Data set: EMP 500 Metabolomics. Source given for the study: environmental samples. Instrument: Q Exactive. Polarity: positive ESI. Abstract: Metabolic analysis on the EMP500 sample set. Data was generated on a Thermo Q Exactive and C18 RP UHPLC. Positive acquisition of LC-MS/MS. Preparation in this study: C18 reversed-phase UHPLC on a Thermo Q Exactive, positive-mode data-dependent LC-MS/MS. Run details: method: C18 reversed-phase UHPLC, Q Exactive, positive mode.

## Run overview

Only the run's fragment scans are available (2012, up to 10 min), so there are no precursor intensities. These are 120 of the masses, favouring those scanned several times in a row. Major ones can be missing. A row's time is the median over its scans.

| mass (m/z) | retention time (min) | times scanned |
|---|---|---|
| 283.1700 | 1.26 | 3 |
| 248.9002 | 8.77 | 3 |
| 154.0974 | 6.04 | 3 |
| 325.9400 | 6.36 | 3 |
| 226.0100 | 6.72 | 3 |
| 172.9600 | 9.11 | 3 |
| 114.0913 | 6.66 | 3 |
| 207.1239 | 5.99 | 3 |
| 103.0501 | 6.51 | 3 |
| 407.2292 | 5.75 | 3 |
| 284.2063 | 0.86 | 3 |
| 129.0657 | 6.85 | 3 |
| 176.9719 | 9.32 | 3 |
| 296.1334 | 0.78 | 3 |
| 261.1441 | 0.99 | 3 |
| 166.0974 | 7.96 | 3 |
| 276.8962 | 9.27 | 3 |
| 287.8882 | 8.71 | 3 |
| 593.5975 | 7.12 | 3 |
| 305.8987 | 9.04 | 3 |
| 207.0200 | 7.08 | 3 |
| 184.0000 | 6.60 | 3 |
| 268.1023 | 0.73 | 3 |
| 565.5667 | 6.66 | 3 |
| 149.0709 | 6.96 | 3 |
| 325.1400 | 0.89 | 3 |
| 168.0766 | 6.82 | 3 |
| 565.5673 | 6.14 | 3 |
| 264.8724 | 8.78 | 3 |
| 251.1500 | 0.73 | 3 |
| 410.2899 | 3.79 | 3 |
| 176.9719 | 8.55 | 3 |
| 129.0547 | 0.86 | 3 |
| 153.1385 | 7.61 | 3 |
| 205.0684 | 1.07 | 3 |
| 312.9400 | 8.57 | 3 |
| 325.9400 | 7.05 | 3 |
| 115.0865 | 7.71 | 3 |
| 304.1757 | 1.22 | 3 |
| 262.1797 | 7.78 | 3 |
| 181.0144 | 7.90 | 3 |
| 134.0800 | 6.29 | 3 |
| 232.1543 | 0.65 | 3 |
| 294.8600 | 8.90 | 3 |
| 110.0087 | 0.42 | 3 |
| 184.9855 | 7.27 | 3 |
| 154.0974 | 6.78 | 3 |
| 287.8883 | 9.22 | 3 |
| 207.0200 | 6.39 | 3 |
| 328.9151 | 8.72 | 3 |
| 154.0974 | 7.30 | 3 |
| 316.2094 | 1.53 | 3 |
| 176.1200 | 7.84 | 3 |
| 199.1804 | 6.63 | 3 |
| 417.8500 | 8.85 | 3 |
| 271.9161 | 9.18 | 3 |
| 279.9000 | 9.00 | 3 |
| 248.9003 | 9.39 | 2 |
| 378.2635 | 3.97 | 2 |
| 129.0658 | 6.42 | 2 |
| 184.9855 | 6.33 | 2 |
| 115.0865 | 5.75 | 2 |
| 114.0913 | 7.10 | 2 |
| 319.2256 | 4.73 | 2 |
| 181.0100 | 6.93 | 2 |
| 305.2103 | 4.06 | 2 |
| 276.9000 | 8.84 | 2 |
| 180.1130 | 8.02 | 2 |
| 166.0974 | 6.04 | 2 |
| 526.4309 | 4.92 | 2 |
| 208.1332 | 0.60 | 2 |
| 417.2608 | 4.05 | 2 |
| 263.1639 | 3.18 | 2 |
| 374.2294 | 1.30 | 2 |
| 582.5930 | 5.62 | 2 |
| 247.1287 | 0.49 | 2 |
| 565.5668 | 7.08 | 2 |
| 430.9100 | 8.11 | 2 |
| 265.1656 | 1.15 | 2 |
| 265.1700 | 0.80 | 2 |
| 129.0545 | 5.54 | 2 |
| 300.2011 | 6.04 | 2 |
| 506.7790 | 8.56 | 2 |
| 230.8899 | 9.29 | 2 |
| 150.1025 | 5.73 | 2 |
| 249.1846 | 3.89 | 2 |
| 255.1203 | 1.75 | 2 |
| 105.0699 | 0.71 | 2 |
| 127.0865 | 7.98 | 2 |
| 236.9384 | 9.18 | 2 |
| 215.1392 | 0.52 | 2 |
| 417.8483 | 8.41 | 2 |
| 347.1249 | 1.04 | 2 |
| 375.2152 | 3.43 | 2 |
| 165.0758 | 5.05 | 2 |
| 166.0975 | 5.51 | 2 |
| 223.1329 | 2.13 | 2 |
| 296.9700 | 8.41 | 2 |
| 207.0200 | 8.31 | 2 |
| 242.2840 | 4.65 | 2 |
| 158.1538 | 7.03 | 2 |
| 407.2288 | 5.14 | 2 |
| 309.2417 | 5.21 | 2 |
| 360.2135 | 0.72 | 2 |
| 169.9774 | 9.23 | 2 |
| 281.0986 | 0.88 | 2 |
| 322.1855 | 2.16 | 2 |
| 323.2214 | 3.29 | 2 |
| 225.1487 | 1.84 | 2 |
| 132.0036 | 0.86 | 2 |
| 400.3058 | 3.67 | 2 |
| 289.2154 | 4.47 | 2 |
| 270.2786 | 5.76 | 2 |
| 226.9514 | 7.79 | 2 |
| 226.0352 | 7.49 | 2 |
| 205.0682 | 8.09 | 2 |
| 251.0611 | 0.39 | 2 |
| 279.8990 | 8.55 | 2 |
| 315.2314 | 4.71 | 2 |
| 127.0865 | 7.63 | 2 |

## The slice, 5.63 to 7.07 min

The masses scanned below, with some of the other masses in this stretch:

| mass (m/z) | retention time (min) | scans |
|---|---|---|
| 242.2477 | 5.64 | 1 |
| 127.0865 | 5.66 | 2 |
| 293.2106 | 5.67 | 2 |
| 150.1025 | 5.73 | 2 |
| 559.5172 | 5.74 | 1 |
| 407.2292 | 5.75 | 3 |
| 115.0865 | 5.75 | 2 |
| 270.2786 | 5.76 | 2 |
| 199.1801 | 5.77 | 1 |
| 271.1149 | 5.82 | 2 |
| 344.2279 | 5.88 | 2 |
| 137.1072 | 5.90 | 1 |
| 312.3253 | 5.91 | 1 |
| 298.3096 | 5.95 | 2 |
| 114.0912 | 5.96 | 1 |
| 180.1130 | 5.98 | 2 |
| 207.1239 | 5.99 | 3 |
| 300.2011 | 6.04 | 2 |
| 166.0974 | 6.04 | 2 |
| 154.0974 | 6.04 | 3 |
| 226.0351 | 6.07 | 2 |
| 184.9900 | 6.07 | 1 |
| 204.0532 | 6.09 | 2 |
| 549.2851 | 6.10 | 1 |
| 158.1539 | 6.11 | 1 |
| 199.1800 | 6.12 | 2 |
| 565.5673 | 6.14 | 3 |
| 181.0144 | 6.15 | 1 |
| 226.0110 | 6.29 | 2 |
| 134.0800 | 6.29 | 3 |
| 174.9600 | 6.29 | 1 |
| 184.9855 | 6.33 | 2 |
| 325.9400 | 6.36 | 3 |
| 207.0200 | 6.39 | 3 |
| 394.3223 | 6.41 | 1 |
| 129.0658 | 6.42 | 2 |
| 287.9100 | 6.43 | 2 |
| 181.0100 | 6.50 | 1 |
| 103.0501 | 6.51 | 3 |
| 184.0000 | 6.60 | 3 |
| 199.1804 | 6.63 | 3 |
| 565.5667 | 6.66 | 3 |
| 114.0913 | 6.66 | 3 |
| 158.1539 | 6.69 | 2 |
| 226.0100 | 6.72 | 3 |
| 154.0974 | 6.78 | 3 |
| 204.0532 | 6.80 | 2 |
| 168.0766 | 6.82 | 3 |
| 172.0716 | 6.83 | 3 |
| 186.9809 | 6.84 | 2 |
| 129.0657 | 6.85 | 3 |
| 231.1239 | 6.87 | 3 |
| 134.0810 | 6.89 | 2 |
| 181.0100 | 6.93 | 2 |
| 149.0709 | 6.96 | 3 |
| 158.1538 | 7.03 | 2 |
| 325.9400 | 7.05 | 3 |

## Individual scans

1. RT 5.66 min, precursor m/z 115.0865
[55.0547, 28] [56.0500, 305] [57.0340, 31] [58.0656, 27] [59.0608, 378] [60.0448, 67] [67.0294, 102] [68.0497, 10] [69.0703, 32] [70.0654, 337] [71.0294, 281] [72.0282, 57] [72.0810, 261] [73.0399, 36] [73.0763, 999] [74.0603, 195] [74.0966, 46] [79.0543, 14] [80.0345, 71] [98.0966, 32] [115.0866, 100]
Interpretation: C5H11N2O+; most likely C5H10N2O as [M+H]+. No structure assigned. Confidence 0.90.
Chance of each structure for C5H10N2O [M+H]+:
- N-(1-aminopropylidene)acetamide, CCC(N)=NC(C)=O 0.06
- N-ethanimidoyl-N-methylacetamide, CC(=N)N(C)C(C)=O 0.05
- not listed 0.89
Fragment ions:
- 56.0500 C3H6N+ (C2H5NO lost)
- 59.0608 C2H7N2+ (C3H4O lost)
- 60.0448 C2H6NO+ (C3H5N lost)
- 67.0294 C3H3N2+
- 70.0654 C4H8N+ (CH3NO lost)
- 72.0810 C4H10N+ (HNCO lost)
- 73.0763 C3H9N2+ (C2H2O lost)
- 74.0603 C3H8NO+ (C2H3N lost)
- 115.0866 precursor

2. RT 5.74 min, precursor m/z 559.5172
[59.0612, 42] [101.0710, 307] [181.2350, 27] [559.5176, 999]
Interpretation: Tentatively N-[2-(hexadecanoylamino)ethyl]hexadecanamide, CCCCCCCCCCCCCCCC(=O)NCCNC(=O)CCCCCCCCCCCCCCC or a related isomer (C34H68N2O2, [M+Na]+). Confidence 0.62. Class: Fatty Acyls. This ion alone may not settle the call.
Fragment ions:
- 59.0612 C2H7N2+
- 101.0710 C4H9N2O+
- 559.5176 precursor

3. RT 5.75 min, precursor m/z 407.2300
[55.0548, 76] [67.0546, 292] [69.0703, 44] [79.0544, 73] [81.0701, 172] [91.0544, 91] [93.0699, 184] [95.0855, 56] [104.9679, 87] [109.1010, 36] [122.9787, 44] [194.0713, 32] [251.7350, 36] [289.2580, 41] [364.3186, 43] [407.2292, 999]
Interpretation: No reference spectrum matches. Formula: undetermined. By mass alone: 109.1010 C8H13+, 95.0855 C7H11+, 93.0699 C7H9+, 91.0544 C7H7+, 81.0701 C6H9+, 79.0544 C6H7+, 69.0703 C5H9+, 67.0546 C5H7+, 55.0548 C4H7+.

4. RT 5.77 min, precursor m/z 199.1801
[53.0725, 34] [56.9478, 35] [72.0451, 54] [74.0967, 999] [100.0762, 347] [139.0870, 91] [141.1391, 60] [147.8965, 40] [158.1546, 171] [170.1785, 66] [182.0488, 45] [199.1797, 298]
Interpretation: C11H23N2O+; most likely C11H22N2O as [M+H]+. No structure assigned. Confidence 0.85.
Chance of each structure for C11H22N2O [M+H]+:
- 3-cyclohexyl-1,1-diethylurea, CCN(CC)C(=O)NC1CCCCC1 0.36
- not listed 0.64
Fragment ions:
- 72.0451 C3H6NO+
- 74.0967 C4H12N+
- 100.0762 C5H10NO+ (C6H13N lost)
- 141.1391 C8H17N2+ (C3H6O lost)
- 158.1546 C9H20NO+ (C2H3N lost)
- 199.1797 precursor

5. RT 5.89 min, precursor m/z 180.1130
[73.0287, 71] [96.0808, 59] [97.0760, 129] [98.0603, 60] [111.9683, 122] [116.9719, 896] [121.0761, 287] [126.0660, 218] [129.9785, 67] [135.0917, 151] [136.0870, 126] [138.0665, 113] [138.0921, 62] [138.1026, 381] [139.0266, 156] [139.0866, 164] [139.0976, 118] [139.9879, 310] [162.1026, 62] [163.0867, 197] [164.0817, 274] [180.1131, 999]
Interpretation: Best ion formula, uncertain: C9H14N3O+. A better scan would help confirm this. Confidence 0.79.
Fragment ions:
- 96.0808 C6H10N+ (C3H4N2O lost)
- 97.0760 C5H9N2+ (C4H5NO lost)
- 98.0603 C5H8NO+ (C4H6N2 lost)
- 121.0761 C7H9N2+ (C2H5NO lost)
- 126.0660 C5H8N3O+ (C4H6 lost)
- 135.0917 C8H11N2+ (CH3NO lost)
- 136.0870 C7H10N3+ (C2H4O lost)
- 138.0665 C6H8N3O+ (C3H6 lost)
- 138.0921 C8H12NO+ (CH2N2 lost)
- 138.1026 C7H12N3+ (C2H2O lost)
- 139.0866 C7H11N2O+ (C2H3N lost)
- 162.1026 C9H12N3+ (H2O lost)
- 163.0867 C9H11N2O+ (NH3 lost)
- 164.0817 C8H10N3O+ (CH4 lost)
- 180.1131 precursor

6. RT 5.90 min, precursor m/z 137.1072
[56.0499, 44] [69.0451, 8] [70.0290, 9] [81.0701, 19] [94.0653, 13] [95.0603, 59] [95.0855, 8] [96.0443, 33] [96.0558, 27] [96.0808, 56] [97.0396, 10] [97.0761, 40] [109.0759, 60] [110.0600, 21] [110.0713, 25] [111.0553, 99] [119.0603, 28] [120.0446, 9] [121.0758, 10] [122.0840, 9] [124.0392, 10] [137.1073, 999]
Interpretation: Composition C8H13N2+; not identified further. Confidence 0.98.
Fragment ions:
- 56.0499 C3H6N+ (C5H7N lost)
- 69.0451 C3H5N2+ (C5H8 lost)
- 81.0701 C6H9+ (C2H4N2 lost)
- 94.0653 C6H8N+ (C2H5N lost)
- 95.0603 C5H7N2+ (C3H6 lost)
- 95.0855 C7H11+ (CH2N2 lost)
- 96.0808 C6H10N+ (C2H3N lost)
- 97.0761 C5H9N2+ (C3H4 lost)
- 109.0759 C6H9N2+ (C2H4 lost)
- 121.0758 C7H9N2+ (CH4 lost)
- 137.1073 precursor

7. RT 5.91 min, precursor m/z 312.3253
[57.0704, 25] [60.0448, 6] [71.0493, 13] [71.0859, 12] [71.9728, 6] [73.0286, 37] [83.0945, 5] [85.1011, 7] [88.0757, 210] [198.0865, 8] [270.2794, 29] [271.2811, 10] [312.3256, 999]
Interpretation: Tentatively N-hexadecylbutanamide, CCCCCCCCCCCCCCCCNC(=O)CCC or a related isomer (C20H41NO, [M+H]+). Confidence 0.50.
Chance of each structure for C20H41NO [M+H]+:
- N-hexadecylbutanamide, CCCCCCCCCCCCCCCCNC(=O)CCC 0.35
- N-hexadecyl-2-methylpropanamide, CCCCCCCCCCCCCCCCNC(=O)C(C)C 0.04
- not listed 0.61
Fragment ions:
- 57.0704 C4H9+
- 71.0493 C4H7O+
- 71.0859 C5H11+
- 88.0757 C4H10NO+
- 270.2794 C17H36NO+ (C3H6 lost)
- 312.3256 precursor

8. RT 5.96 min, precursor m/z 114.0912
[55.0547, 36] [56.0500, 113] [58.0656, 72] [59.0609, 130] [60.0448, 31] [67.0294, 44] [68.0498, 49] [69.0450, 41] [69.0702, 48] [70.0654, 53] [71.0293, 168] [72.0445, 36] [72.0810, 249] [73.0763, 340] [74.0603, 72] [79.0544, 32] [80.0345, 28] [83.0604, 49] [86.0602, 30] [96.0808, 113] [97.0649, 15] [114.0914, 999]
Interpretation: C6H12NO+; most likely C6H11NO as [M+H]+. No structure assigned. Confidence 0.77.
Chance of each structure for C6H11NO [M+H]+:
- Caprolactam, OC1=NCCCCC1 0.22
- 3-iminohexan-2-one, CCCC(=N)C(C)=O 0.07
- 4-iminohexan-2-one, CCC(=N)CC(C)=O 0.04
- not listed 0.67
Fragment ions:
- 55.0547 C4H7+ (C2H5NO lost)
- 56.0500 C3H6N+ (C3H6O lost)
- 58.0656 C3H8N+ (C3H4O lost)
- 60.0448 C2H6NO+ (C4H6 lost)
- 68.0498 C4H6N+ (C2H6O lost)
- 69.0702 C5H9+ (CH3NO lost)
- 70.0654 C4H8N+ (C2H4O lost)
- 72.0445 C3H6NO+ (C3H6 lost)
- 72.0810 C4H10N+ (C2H2O lost)
- 74.0603 C3H8NO+ (C3H4 lost)
- 79.0544 C6H7+ (H2O + NH3 lost)
- 86.0602 C4H8NO+ (C2H4 lost)
- 96.0808 C6H10N+ (H2O lost)
- 97.0649 C6H9O+ (NH3 lost)
- 114.0914 precursor

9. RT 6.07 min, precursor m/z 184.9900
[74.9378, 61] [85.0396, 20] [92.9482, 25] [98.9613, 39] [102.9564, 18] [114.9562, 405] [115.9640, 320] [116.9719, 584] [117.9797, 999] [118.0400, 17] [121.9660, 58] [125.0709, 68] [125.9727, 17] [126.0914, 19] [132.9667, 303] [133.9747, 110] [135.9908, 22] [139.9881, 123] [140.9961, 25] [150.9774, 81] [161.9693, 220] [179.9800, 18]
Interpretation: Likely inorganic or metal-containing ion. Confidence 0.80.

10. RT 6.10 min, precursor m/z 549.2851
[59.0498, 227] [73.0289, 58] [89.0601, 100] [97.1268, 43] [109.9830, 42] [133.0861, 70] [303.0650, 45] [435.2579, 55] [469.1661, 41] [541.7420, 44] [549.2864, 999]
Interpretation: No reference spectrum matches. Ranked ion formulas (unconfirmed): C28H46NaO7S+, score 0.29. By mass alone: 133.0861 C6H13O3+, 89.0601 C4H9O2+, 73.0289 C3H5O2+, 59.0498 C3H7O+.

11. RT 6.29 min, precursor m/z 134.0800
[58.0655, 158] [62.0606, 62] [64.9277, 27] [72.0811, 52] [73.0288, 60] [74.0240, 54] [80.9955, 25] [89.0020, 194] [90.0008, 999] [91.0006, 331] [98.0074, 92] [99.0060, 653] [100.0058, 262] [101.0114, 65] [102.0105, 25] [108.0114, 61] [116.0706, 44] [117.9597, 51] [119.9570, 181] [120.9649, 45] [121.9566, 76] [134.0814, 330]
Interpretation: C5H12NO3+; most likely C5H11NO3 as [M+H]+. No structure assigned. Some main peaks are unassigned, so the spectrum may be mixed.

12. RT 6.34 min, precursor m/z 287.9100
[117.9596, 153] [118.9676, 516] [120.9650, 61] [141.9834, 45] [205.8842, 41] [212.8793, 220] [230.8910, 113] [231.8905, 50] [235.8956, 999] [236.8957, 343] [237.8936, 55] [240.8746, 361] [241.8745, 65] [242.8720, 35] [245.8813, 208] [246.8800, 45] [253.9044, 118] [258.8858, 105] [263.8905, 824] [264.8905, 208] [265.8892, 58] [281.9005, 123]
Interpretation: Likely inorganic or metal-containing ion. Confidence 0.80.

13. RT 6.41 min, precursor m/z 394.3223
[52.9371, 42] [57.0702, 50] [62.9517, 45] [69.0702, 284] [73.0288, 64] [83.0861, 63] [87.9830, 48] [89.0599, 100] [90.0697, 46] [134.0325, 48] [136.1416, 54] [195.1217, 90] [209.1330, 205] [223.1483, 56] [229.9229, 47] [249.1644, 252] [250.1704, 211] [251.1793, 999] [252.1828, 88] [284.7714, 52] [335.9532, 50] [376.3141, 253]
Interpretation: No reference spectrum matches. Ranked ion formulas (unconfirmed): C26H40N3+, score 0.13. By mass alone: 89.0599 C4H9O2+, 83.0861 C6H11+, 73.0288 C3H5O2+, 69.0702 C5H9+.

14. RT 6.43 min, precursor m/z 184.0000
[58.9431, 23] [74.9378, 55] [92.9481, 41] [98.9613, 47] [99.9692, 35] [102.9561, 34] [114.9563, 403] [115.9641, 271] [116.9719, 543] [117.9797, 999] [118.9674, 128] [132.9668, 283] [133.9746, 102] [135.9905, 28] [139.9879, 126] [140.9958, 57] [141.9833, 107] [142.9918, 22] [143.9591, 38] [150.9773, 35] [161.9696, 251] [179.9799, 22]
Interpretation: Likely inorganic or metal-containing ion. Confidence 0.80.

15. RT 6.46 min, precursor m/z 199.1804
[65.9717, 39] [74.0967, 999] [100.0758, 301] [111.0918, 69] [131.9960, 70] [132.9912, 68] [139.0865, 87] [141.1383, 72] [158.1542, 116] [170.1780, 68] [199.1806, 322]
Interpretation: C11H23N2O+; most likely C11H22N2O as [M+H]+. No structure assigned. Confidence 0.85.
Chance of each structure for C11H22N2O [M+H]+:
- 3-cyclohexyl-1,1-diethylurea, CCN(CC)C(=O)NC1CCCCC1 0.36
- not listed 0.64
Fragment ions:
- 74.0967 C4H12N+
- 100.0758 C5H10NO+ (C6H13N lost)
- 111.0918 C6H11N2+ (C5H12O lost)
- 141.1383 C8H17N2+ (C3H6O lost)
- 158.1542 C9H20NO+ (C2H3N lost)
- 199.1806 precursor

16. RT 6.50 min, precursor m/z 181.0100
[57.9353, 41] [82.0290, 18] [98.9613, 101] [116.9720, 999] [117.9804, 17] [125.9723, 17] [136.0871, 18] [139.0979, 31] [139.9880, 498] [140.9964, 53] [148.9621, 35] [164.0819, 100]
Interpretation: Likely inorganic or metal-containing ion. A better scan would help confirm this. Confidence 0.78.

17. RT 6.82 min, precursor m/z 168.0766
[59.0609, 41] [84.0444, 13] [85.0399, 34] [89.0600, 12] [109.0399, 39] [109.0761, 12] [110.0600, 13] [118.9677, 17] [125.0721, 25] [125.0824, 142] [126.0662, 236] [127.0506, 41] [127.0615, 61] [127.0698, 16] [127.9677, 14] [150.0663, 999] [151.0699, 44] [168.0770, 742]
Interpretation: C7H10N3O2+; most likely C7H9N3O2 as [M+H]+. No structure assigned. Confidence 0.97.
Chance of each structure for C7H9N3O2 [M+H]+:
- N-(6-methoxypyrimidin-4-yl)acetamide, COc1cc(NC(C)=O)ncn1 0.06
- CC(=O)c1c(N)nc(C)[nH]c1=O (in silico) 0.04
- N-(2-methyl-6-oxo-1H-pyrimidin-4-yl)acetamide, CC(=O)Nc1cc(=O)[nH]c(C)n1 (in silico) 0.03
- not listed 0.87
Fragment ions:
- 59.0609 C2H7N2+
- 126.0662 C5H8N3O+ (C2H2O lost)
- 127.0506 C5H7N2O2+ (C2H3N lost)
- 150.0663 C7H8N3O+ (H2O lost)
- 168.0770 precursor

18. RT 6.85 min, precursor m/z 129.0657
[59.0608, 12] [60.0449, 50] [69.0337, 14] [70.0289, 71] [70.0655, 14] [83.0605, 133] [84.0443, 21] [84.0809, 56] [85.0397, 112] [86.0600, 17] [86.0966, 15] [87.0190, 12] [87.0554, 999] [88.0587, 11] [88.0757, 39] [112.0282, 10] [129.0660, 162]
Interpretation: Composition C5H9N2O2+; not identified further. Confidence 1.00.
Fragment ions:
- 60.0449 C2H6NO+ (C3H3NO lost)
- 70.0289 C3H4NO+ (C2H5NO lost)
- 83.0605 C4H7N2+ (CH2O2 lost)
- 85.0397 C3H5N2O+ (C2H4O lost)
- 87.0554 C3H7N2O+ (C2H2O lost)
- 129.0660 precursor

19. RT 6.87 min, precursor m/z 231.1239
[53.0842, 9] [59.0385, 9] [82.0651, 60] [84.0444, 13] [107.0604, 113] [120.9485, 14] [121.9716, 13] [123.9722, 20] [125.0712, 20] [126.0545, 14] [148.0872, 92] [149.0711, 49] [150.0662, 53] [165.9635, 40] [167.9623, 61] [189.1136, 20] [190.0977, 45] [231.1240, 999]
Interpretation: Composition C12H15N4O+; not identified further. Confidence 0.97.
Fragment ions:
- 82.0651 C5H8N+
- 84.0444 C4H6NO+
- 107.0604 C6H7N2+
- 125.0712 C6H9N2O+
- 126.0545 C4H6N4O+•
- 148.0872 C8H10N3+ (C4H5NO lost)
- 149.0711 C8H9N2O+ (C4H6N2 lost)
- 150.0662 C7H8N3O+ (C5H7N lost)
- 189.1136 C10H13N4+ (C2H2O lost)
- 190.0977 C10H12N3O+ (C2H3N lost)
- 231.1240 precursor

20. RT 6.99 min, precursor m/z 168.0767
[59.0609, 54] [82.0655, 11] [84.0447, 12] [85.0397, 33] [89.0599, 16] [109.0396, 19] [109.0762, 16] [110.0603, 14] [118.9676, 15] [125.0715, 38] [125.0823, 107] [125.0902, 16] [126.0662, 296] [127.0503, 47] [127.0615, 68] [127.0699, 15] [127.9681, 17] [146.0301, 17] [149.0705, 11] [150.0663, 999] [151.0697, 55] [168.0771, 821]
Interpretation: C7H10N3O2+; most likely C7H9N3O2 as [M+H]+. No structure assigned. Confidence 0.96.
Chance of each structure for C7H9N3O2 [M+H]+:
- N-(6-methoxypyrimidin-4-yl)acetamide, COc1cc(NC(C)=O)ncn1 0.06
- CC(=O)c1c(N)nc(C)[nH]c1=O (in silico) 0.04
- N-(2-methyl-6-oxo-1H-pyrimidin-4-yl)acetamide, CC(=O)Nc1cc(=O)[nH]c(C)n1 (in silico) 0.03
- not listed 0.87
Fragment ions:
- 59.0609 C2H7N2+
- 126.0662 C5H8N3O+ (C2H2O lost)
- 127.0503 C5H7N2O2+ (C2H3N lost)
- 150.0663 C7H8N3O+ (H2O lost)
- 168.0771 precursor

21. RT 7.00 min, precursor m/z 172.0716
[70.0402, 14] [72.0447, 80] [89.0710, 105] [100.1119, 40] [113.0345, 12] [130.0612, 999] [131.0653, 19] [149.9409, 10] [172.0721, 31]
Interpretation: C6H10N3O3+; most likely C6H9N3O3 as [M+H]+. No structure assigned. Confidence 0.91.
Chance of each structure for C6H9N3O3 [M+H]+:
- 1-[2-(nitromethylidene)imidazolidin-1-yl]ethanone, CC(=O)N1CCNC1=C[N+](=O)[O-] 0.11
- not listed 0.89
Fragment ions:
- 72.0447 C3H6NO+
- 89.0710 C3H9N2O+ (C3HNO2 lost)
- 130.0612 C4H8N3O2+ (C2H2O lost)
- 172.0721 precursor

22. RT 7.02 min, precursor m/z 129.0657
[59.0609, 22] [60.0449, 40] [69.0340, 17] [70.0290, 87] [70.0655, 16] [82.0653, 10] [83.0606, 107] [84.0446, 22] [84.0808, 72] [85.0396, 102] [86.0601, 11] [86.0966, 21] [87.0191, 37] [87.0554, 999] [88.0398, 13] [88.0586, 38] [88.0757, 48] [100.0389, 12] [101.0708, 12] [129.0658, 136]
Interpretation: Composition C5H9N2O2+; not identified further. Confidence 1.00.
Fragment ions:
- 70.0290 C3H4NO+ (C2H5NO lost)
- 83.0606 C4H7N2+ (CH2O2 lost)
- 85.0396 C3H5N2O+ (C2H4O lost)
- 87.0554 C3H7N2O+ (C2H2O lost)
- 129.0658 precursor

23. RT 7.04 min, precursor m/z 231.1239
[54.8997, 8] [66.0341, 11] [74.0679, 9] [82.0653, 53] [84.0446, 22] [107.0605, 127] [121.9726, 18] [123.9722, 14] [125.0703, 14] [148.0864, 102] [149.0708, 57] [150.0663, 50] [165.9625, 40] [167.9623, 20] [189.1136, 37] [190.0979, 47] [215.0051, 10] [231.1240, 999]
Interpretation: Composition C12H15N4O+; not identified further. Confidence 1.00.
Fragment ions:
- 66.0341 C4H4N+
- 82.0653 C5H8N+
- 84.0446 C4H6NO+
- 107.0605 C6H7N2+
- 125.0703 C6H9N2O+
- 148.0864 C8H10N3+ (C4H5NO lost)
- 149.0708 C8H9N2O+ (C4H6N2 lost)
- 150.0663 C7H8N3O+ (C5H7N lost)
- 189.1136 C10H13N4+ (C2H2O lost)
- 190.0979 C10H12N3O+ (C2H3N lost)
- 231.1240 precursor

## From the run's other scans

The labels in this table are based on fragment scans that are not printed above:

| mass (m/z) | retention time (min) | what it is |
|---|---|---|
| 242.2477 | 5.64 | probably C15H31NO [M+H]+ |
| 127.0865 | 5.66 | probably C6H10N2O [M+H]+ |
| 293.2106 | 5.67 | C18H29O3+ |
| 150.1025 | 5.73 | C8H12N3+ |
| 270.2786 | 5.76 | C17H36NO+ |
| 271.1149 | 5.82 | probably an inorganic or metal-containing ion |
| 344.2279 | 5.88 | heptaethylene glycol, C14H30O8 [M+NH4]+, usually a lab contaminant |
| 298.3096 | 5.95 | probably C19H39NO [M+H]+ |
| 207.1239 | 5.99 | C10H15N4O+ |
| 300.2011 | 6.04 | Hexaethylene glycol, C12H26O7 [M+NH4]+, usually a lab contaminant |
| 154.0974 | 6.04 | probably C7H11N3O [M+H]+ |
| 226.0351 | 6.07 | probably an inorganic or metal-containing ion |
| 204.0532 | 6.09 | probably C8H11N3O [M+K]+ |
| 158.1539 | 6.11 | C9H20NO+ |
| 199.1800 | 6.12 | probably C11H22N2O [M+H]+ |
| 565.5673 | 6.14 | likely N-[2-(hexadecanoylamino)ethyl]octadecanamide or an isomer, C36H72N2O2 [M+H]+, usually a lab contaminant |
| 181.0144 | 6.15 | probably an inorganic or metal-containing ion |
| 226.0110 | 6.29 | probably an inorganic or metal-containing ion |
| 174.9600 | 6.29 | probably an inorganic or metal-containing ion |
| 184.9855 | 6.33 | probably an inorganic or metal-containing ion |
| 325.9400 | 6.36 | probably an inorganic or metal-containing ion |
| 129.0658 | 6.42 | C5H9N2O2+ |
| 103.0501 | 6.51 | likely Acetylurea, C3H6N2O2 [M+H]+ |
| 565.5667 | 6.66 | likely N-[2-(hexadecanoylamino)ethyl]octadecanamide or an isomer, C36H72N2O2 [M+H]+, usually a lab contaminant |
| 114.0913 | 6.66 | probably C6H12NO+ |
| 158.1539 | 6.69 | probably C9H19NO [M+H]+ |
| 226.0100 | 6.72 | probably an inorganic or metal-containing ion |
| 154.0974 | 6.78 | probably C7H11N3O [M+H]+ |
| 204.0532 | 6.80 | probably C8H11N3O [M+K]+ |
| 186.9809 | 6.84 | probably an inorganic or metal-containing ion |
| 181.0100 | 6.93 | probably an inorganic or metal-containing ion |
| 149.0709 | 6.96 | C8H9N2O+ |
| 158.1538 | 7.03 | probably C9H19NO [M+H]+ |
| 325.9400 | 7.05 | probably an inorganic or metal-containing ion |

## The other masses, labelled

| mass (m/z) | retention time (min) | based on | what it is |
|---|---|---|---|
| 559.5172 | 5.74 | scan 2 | tentatively N-[2-(hexadecanoylamino)ethyl]hexadecanamide or an isomer, C34H68N2O2 [M+Na]+, usually a lab contaminant |
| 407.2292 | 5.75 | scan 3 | no label |
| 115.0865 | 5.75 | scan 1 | probably C5H10N2O [M+H]+ |
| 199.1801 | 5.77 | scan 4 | probably C11H22N2O [M+H]+ |
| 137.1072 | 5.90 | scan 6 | C8H13N2+ |
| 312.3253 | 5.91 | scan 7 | tentatively N-hexadecylbutanamide or an isomer, C20H41NO [M+H]+, usually a lab contaminant |
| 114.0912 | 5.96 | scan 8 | probably C6H11NO [M+H]+ |
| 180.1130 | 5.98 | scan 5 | tentatively C9H14N3O+ |
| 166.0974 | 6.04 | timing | probably [M+H]+ of the molecule that gives 204.0532 (C8H11N3O) |
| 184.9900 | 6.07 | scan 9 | probably an inorganic or metal-containing ion |
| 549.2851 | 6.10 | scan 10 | no label |
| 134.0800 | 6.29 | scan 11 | probably C5H11NO3 [M+H]+ (the spectrum may be mixed) |
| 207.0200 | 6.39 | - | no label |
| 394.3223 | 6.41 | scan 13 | no label |
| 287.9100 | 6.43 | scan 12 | probably an inorganic or metal-containing ion |
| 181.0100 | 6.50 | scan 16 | probably an inorganic or metal-containing ion |
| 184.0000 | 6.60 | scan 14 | probably an inorganic or metal-containing ion |
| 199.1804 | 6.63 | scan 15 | probably C11H22N2O [M+H]+ |
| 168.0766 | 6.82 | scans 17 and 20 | probably C7H9N3O2 [M+H]+ |
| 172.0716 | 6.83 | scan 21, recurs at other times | probably C6H9N3O3 [M+H]+ (perhaps background, or a peak's tail) |
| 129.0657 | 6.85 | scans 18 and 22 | C5H9N2O2+ |
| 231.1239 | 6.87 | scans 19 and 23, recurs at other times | C12H15N4O+ (perhaps background, or a peak's tail) |
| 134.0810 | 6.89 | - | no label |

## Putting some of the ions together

- At 6.09 min, 2 masses probably come from one molecule, C8H11N3O: 204.0532 [M+K]+ and 166.0974 [M+H]+.